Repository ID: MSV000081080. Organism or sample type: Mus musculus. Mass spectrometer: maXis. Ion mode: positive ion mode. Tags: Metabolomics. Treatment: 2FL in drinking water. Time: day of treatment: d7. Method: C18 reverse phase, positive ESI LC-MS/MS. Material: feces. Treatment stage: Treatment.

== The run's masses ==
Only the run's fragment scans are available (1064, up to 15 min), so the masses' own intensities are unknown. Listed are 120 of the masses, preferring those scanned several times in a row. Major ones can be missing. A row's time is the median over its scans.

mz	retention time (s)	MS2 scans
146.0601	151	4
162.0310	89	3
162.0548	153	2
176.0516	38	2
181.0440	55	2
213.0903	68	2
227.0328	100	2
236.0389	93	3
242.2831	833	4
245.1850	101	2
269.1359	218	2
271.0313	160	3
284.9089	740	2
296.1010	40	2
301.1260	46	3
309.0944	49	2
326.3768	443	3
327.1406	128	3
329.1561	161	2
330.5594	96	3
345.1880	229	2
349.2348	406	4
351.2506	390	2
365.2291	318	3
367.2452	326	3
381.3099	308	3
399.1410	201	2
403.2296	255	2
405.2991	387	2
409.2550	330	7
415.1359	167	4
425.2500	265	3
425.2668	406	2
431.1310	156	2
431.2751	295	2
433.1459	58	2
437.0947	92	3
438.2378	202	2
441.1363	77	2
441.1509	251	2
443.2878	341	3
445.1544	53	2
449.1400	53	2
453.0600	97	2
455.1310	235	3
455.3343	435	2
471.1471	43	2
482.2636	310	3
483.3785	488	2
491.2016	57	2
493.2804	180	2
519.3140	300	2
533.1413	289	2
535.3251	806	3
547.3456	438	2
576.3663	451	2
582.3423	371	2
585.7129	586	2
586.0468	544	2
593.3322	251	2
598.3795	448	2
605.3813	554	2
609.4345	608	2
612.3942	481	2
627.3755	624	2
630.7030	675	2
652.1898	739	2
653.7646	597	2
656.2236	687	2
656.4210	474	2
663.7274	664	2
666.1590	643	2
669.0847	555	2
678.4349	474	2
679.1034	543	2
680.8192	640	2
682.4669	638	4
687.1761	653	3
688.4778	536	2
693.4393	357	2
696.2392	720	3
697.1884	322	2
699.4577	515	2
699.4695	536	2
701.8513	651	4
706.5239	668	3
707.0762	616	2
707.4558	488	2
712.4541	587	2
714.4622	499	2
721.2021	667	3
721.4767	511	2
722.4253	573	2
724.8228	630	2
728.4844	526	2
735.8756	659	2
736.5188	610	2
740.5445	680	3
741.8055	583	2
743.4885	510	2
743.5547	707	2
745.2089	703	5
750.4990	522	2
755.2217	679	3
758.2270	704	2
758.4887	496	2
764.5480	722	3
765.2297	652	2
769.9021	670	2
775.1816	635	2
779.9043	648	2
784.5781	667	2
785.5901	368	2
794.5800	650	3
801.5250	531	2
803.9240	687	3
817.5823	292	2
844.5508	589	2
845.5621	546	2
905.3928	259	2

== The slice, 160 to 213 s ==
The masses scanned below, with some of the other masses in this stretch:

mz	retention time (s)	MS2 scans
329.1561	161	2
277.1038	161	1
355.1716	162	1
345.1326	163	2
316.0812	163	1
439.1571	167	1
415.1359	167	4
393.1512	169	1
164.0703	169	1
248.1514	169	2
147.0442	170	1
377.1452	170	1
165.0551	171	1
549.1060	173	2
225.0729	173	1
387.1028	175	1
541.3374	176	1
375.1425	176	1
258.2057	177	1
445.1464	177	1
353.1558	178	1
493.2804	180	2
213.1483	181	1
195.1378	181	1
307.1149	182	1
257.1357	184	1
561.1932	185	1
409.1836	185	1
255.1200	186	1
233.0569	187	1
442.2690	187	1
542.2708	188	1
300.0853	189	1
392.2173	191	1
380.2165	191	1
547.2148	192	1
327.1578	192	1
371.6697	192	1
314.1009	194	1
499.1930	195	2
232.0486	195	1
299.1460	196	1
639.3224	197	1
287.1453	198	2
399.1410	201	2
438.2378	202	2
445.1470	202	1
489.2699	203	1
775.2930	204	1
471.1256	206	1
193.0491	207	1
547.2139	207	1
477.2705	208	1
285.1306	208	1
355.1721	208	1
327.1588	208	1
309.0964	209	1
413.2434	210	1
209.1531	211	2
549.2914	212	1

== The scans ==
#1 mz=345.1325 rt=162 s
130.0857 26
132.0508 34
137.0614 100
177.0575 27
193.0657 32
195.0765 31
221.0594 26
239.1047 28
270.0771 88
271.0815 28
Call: Formula: undetermined. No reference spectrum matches.

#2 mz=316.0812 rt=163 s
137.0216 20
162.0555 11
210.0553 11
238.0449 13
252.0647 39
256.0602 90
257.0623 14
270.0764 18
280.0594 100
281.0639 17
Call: Likely formula C16H13NO6 ([M+H]+, ion C16H14NO6+). Estimated probability 0.79.
Peaks:
162.0555 C9H8NO2+ (C7H6O4 lost)
210.0553 C13H8NO2+ (C3H6O4 lost)
252.0647 C15H10NO3+ (CH2O2 + H2O lost)
256.0602 C14H10NO4+ (C2H4O2 lost)
270.0764 C15H12NO4+ (CH2O2 lost)
280.0594 C16H10NO4+ (2 H2O lost)

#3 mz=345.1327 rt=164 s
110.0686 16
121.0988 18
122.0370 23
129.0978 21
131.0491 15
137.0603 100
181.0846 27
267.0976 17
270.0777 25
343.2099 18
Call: By mass alone: 137.0603 C8H9O2+. Formula: undetermined. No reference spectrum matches.

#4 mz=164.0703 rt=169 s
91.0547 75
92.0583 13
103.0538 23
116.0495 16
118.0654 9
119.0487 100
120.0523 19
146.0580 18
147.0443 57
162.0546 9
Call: Ion formula C9H10NO2+; adduct and structure open. Estimated probability 0.99.
Peaks:
91.0547 C7H7+ (C2H3NO2 lost)
103.0538 C8H7+ (CH3NO2 lost)
116.0495 C8H6N+ (CH4O2 lost)
118.0654 C8H8N+ (CH2O2 lost)
119.0487 C8H7O+ (CH3NO lost)
147.0443 C9H7O2+ (NH3 lost)

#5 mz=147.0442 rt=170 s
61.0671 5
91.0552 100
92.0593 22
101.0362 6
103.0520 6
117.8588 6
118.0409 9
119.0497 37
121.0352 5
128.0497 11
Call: Ion formula C9H7O2+; adduct and structure open. This ion alone may not settle the call.

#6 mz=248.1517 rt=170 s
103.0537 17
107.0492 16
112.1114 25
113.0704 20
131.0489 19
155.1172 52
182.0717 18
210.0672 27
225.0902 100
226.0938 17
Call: By mass alone: 113.0704 C5H9N2O+, 112.1114 C7H14N+. Formula: undetermined. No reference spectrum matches.

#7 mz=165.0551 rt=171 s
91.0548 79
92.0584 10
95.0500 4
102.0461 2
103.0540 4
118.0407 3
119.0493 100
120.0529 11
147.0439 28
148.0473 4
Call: Ion formula C9H9O3+; adduct and structure open. Estimated probability 1.00. Likely class: Cinnamic acids and derivatives.
Peaks:
91.0548 C7H7+ (C2H2O3 lost)
119.0493 C8H7O+ (CH2O2 lost)
147.0439 C9H7O2+ (H2O lost)

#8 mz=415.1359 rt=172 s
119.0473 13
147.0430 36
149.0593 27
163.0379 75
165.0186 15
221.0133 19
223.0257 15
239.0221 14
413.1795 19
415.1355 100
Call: Ion formula probably C20H24NaO8+. This scan alone may not settle the call. Estimated probability 0.72.
Peaks:
119.0473 C6H8NaO+
147.0430 C9H7O2+
149.0593 C9H9O2+
163.0379 C9H7O3+
165.0186 C8H5O4+
415.1355 precursor

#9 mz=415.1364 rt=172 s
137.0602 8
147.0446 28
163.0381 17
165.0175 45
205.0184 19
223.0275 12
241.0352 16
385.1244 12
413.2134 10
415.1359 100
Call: By mass alone: 137.0602 C8H9O2+. Formula: undetermined. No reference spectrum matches.

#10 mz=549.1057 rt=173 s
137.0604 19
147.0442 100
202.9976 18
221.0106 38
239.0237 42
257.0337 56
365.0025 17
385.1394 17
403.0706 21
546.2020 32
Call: Formula: undetermined. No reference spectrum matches.

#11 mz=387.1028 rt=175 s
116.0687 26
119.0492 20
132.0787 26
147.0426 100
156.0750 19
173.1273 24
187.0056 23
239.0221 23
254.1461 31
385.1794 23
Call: Formula: undetermined. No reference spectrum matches.

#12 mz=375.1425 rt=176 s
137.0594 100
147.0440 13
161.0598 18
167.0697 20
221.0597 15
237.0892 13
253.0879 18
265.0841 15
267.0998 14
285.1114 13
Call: Likely formula C20H22O7 ([M+H]+, ion C20H23O7+). Estimated probability 0.84.
Ranked candidates for C20H22O7 [M+H]+:
Nortrachelogenin, COc1cc(CC2COC(=O)C2(O)Cc2ccc(O)c(OC)c2)ccc1O (10%)
Hydroxymatairesinol, COc1cc(CC2C(=O)OCC2C(O)c2ccc(O)c(OC)c2)ccc1O (6%)
not listed (84%)
Peaks:
137.0594 C8H9O2+
147.0440 C9H7O2+
161.0598 C10H9O2+
167.0697 C9H11O3+
285.1114 C17H17O4+ (C3H6O3 lost)

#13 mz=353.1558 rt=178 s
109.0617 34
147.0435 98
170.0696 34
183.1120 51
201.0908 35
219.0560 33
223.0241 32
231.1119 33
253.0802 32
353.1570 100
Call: Formula: undetermined. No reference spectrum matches.

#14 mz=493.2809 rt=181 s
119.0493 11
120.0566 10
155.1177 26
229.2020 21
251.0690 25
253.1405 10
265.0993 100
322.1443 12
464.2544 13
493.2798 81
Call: Likely formula C28H36N4O4 ([M+H]+, ion C28H37N4O4+). This scan alone may not settle the call. Estimated probability 0.87.
Ranked candidates for C28H36N4O4 [M+H]+:
O=C1C2c3cc(ccc3OC2c2ccc(O)cc2)C2CC(O)=NCCCN1CCCCNCCCN2 (22%)
O=C1CC2NCCCNCCCCN(CCCN1)C(=O)C=Cc1ccc(O)c(c1)Oc1ccc2cc1 (12%)
O=C1CC2NCCCNCCCCN(CCCN1)C(=O)C1c3c(cccc32)OC1c1ccc(O)cc1 (12%)
not listed (54%)
Peaks:
119.0493 C8H7O+
155.1177 C8H15N2O+
229.2020 C11H25N4O+
322.1443 C20H20NO3+ (C8H17N3O lost)
464.2544 C27H34N3O4+ (CH3N lost)
493.2798 precursor

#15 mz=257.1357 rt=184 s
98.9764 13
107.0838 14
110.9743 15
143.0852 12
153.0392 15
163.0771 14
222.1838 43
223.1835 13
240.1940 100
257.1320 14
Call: By mass alone: 143.0852 C11H11+. Formula: undetermined. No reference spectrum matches.

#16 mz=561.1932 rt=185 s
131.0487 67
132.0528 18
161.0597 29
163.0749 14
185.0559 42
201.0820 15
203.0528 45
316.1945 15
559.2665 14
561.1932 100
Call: Ion formula probably C26H34NaO12+. This spectrum alone may not be enough to confirm it.

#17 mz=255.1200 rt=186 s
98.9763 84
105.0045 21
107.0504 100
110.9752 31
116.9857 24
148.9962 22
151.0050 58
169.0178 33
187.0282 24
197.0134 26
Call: Formula: undetermined. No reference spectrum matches.

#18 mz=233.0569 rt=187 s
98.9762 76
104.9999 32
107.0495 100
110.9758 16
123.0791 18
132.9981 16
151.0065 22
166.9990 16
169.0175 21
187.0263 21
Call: By mass alone: 107.0495 C7H7O+. Formula: undetermined. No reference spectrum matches.

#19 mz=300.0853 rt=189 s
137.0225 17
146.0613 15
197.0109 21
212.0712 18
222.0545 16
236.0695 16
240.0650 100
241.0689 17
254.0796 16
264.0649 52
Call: Neutral losses: 2 H2O to 264.0649, CH2O2 to 254.0796, C2H4O2 to 240.0650, CH2O2 + H2O to 236.0695. Formula: undetermined. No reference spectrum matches.

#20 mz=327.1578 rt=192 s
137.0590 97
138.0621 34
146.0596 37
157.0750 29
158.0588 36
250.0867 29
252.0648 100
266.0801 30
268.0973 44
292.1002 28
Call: Formula: undetermined. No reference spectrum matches.

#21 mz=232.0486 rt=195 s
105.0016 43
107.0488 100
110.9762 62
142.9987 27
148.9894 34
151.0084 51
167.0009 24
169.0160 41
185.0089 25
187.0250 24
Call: Formula: undetermined. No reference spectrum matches.

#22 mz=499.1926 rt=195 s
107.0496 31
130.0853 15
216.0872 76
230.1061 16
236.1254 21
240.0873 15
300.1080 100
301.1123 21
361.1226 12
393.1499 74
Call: By mass alone: 107.0496 C7H7O+. Formula: undetermined. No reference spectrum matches.

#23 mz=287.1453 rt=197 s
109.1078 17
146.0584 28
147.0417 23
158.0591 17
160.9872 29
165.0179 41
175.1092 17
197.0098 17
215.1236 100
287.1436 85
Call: Formula: undetermined. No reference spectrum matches.

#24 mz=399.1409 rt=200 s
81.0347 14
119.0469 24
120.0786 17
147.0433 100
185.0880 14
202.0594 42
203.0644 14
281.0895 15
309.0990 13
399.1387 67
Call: Formula: undetermined. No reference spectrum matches.

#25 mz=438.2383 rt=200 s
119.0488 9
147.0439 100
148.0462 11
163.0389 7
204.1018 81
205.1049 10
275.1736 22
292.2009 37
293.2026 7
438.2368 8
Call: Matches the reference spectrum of Dicoumaroyl Spermidine. Formula C25H31N3O4, ion [M+H]+, structure O=C(C=Cc1ccc(O)cc1)NCCCCNCCCNC(=O)C=Cc1ccc(O)cc1. Belongs to Benzene and substituted derivatives.
Peaks:
119.0488 C8H7O+ (piece *C=Cc1ccc(O)cc1)
147.0439 C9H7O2+ coumaroyl acylium
204.1018 C12H14NO2+ (piece *CCCNC(=O)C=Cc1ccc(O)cc1)
292.2009 C16H26N3O2+ (C9H6O2 lost)
438.2368 precursor

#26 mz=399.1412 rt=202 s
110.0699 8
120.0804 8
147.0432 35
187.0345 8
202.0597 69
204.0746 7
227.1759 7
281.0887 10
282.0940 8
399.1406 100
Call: By mass alone: 120.0804 C8H10N+. Formula: undetermined. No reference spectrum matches.

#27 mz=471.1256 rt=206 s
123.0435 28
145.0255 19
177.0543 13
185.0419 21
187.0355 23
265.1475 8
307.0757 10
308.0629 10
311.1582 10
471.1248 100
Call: Formula: undetermined. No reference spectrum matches.

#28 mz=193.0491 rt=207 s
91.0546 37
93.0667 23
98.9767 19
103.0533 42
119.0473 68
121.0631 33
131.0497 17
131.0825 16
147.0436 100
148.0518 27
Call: Ion formula C10H9O4+; adduct and structure open. Much of the strong signal is not assigned to this ion.

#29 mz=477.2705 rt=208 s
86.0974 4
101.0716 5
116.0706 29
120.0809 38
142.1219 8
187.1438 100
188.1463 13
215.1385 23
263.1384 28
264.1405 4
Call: Likely formula C24H36N4O6 ([M+H]+, ion C24H37N4O6+). Estimated probability 0.99. Likely class: Polypeptides.
Ranked candidates for C24H36N4O6 [M+H]+:
CCC(C)C(NC(=O)C(N)C(C)O)C(=O)NC(Cc1ccccc1)C(=O)N1CCCC1C(=O)O (in silico) (13%)
CC(C)CC(NC(=O)C(N)C(C)O)C(=O)NC(Cc1ccccc1)C(=O)N1CCCC1C(=O)O (in silico) (8%)
not listed (79%)
Peaks:
101.0716 C4H9N2O+
116.0706 C5H10NO2+
120.0809 C8H10N+
142.1219 C8H16NO+
187.1438 C9H19N2O2+
215.1385 C10H19N2O3+
263.1384 C14H19N2O3+

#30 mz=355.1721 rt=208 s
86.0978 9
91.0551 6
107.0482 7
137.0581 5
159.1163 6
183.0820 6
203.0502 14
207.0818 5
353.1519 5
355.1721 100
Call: By mass alone: 159.1163 C12H15+. Formula: undetermined. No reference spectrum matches.

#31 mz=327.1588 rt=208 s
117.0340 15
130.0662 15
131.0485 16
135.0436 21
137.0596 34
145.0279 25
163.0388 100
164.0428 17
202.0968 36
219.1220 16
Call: Ion formula C20H23O4+; adduct and structure open. Estimated probability 0.98.
Peaks:
117.0340 C8H5O+
131.0485 C9H7O+ (C11H16O3 lost)
135.0436 C8H7O2+ (C12H16O2 lost)
137.0596 C8H9O2+ (C12H14O2 lost)
145.0279 C9H5O2+ (C11H18O2 lost)
163.0388 C9H7O3+ (C11H16O lost)

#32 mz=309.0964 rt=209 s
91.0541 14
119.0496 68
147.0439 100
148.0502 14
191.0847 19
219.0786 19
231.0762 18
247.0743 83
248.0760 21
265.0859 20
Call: Ion formula C15H17O7+; adduct and structure open. Much of the strong signal is not assigned to this ion.

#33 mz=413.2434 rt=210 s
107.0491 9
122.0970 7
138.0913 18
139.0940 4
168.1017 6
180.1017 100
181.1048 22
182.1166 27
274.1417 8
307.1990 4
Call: By mass alone: 138.0913 C8H12NO+, 122.0970 C8H12N+, 107.0491 C7H7O+. Formula: undetermined. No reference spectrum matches.

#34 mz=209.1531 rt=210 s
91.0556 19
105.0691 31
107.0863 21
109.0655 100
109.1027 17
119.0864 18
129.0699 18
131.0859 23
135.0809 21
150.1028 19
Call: Likely formula C13H20O2 ([M+H]+, ion C13H21O2+). Estimated probability 0.78.
Peaks:
105.0691 C8H9+ (C5H12O2 lost)
107.0863 C8H11+ (C5H10O2 lost)
109.0655 C7H9O+ (C6H12O lost)
119.0864 C9H11+ (C4H10O2 lost)
129.0699 C10H9+
131.0859 C10H11+
135.0809 C9H11O+ (C4H10O lost)

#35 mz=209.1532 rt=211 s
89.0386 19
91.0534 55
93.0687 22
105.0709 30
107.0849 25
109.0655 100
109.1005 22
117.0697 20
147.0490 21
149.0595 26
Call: Ion formula C13H21O2+; adduct and structure open. Much of the strong signal is not assigned to this ion.

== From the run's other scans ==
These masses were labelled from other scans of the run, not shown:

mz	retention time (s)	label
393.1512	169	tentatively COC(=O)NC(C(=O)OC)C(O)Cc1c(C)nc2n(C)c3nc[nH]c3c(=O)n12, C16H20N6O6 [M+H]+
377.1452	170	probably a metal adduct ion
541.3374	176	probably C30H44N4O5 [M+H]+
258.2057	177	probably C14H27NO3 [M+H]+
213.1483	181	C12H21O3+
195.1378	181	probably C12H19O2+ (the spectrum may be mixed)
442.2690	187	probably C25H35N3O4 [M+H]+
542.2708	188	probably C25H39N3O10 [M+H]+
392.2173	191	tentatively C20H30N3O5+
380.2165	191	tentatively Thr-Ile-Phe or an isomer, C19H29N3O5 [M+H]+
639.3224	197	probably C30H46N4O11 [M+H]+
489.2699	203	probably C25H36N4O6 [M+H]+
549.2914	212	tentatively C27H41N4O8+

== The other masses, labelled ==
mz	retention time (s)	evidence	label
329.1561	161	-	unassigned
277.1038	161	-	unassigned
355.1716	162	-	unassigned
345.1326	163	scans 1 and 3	unassigned
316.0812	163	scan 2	probably C16H13NO6 [M+H]+
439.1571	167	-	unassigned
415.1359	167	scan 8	tentatively C20H24NaO8+
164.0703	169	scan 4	C9H10NO2+
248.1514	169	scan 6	unassigned
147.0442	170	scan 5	probably C9H7O2+
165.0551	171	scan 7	C9H9O3+
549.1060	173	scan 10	unassigned
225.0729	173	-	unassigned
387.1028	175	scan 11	unassigned
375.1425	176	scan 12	probably C20H22O7 [M+H]+
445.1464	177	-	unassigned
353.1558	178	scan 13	unassigned
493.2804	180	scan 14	probably C28H36N4O4 [M+H]+
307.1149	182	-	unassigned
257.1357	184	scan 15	unassigned
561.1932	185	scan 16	tentatively C26H34NaO12+
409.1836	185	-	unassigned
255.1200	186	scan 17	unassigned
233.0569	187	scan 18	unassigned
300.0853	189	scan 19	unassigned
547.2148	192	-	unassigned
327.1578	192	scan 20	unassigned
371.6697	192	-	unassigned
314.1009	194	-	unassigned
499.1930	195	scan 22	unassigned
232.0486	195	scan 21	unassigned
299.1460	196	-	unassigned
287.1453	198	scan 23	unassigned
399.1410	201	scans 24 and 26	unassigned
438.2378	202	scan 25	putatively Dicoumaroyl Spermidine, C25H31N3O4 [M+H]+
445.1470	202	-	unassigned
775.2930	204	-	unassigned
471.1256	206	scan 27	unassigned
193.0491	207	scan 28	probably C10H9O4+ (the spectrum may be mixed)
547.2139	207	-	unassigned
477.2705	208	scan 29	probably C24H36N4O6 [M+H]+
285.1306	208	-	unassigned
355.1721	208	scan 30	unassigned
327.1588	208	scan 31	C20H23O4+
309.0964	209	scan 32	probably C15H17O7+ (the spectrum may be mixed)
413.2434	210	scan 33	unassigned
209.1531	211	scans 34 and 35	probably C13H20O2 [M+H]+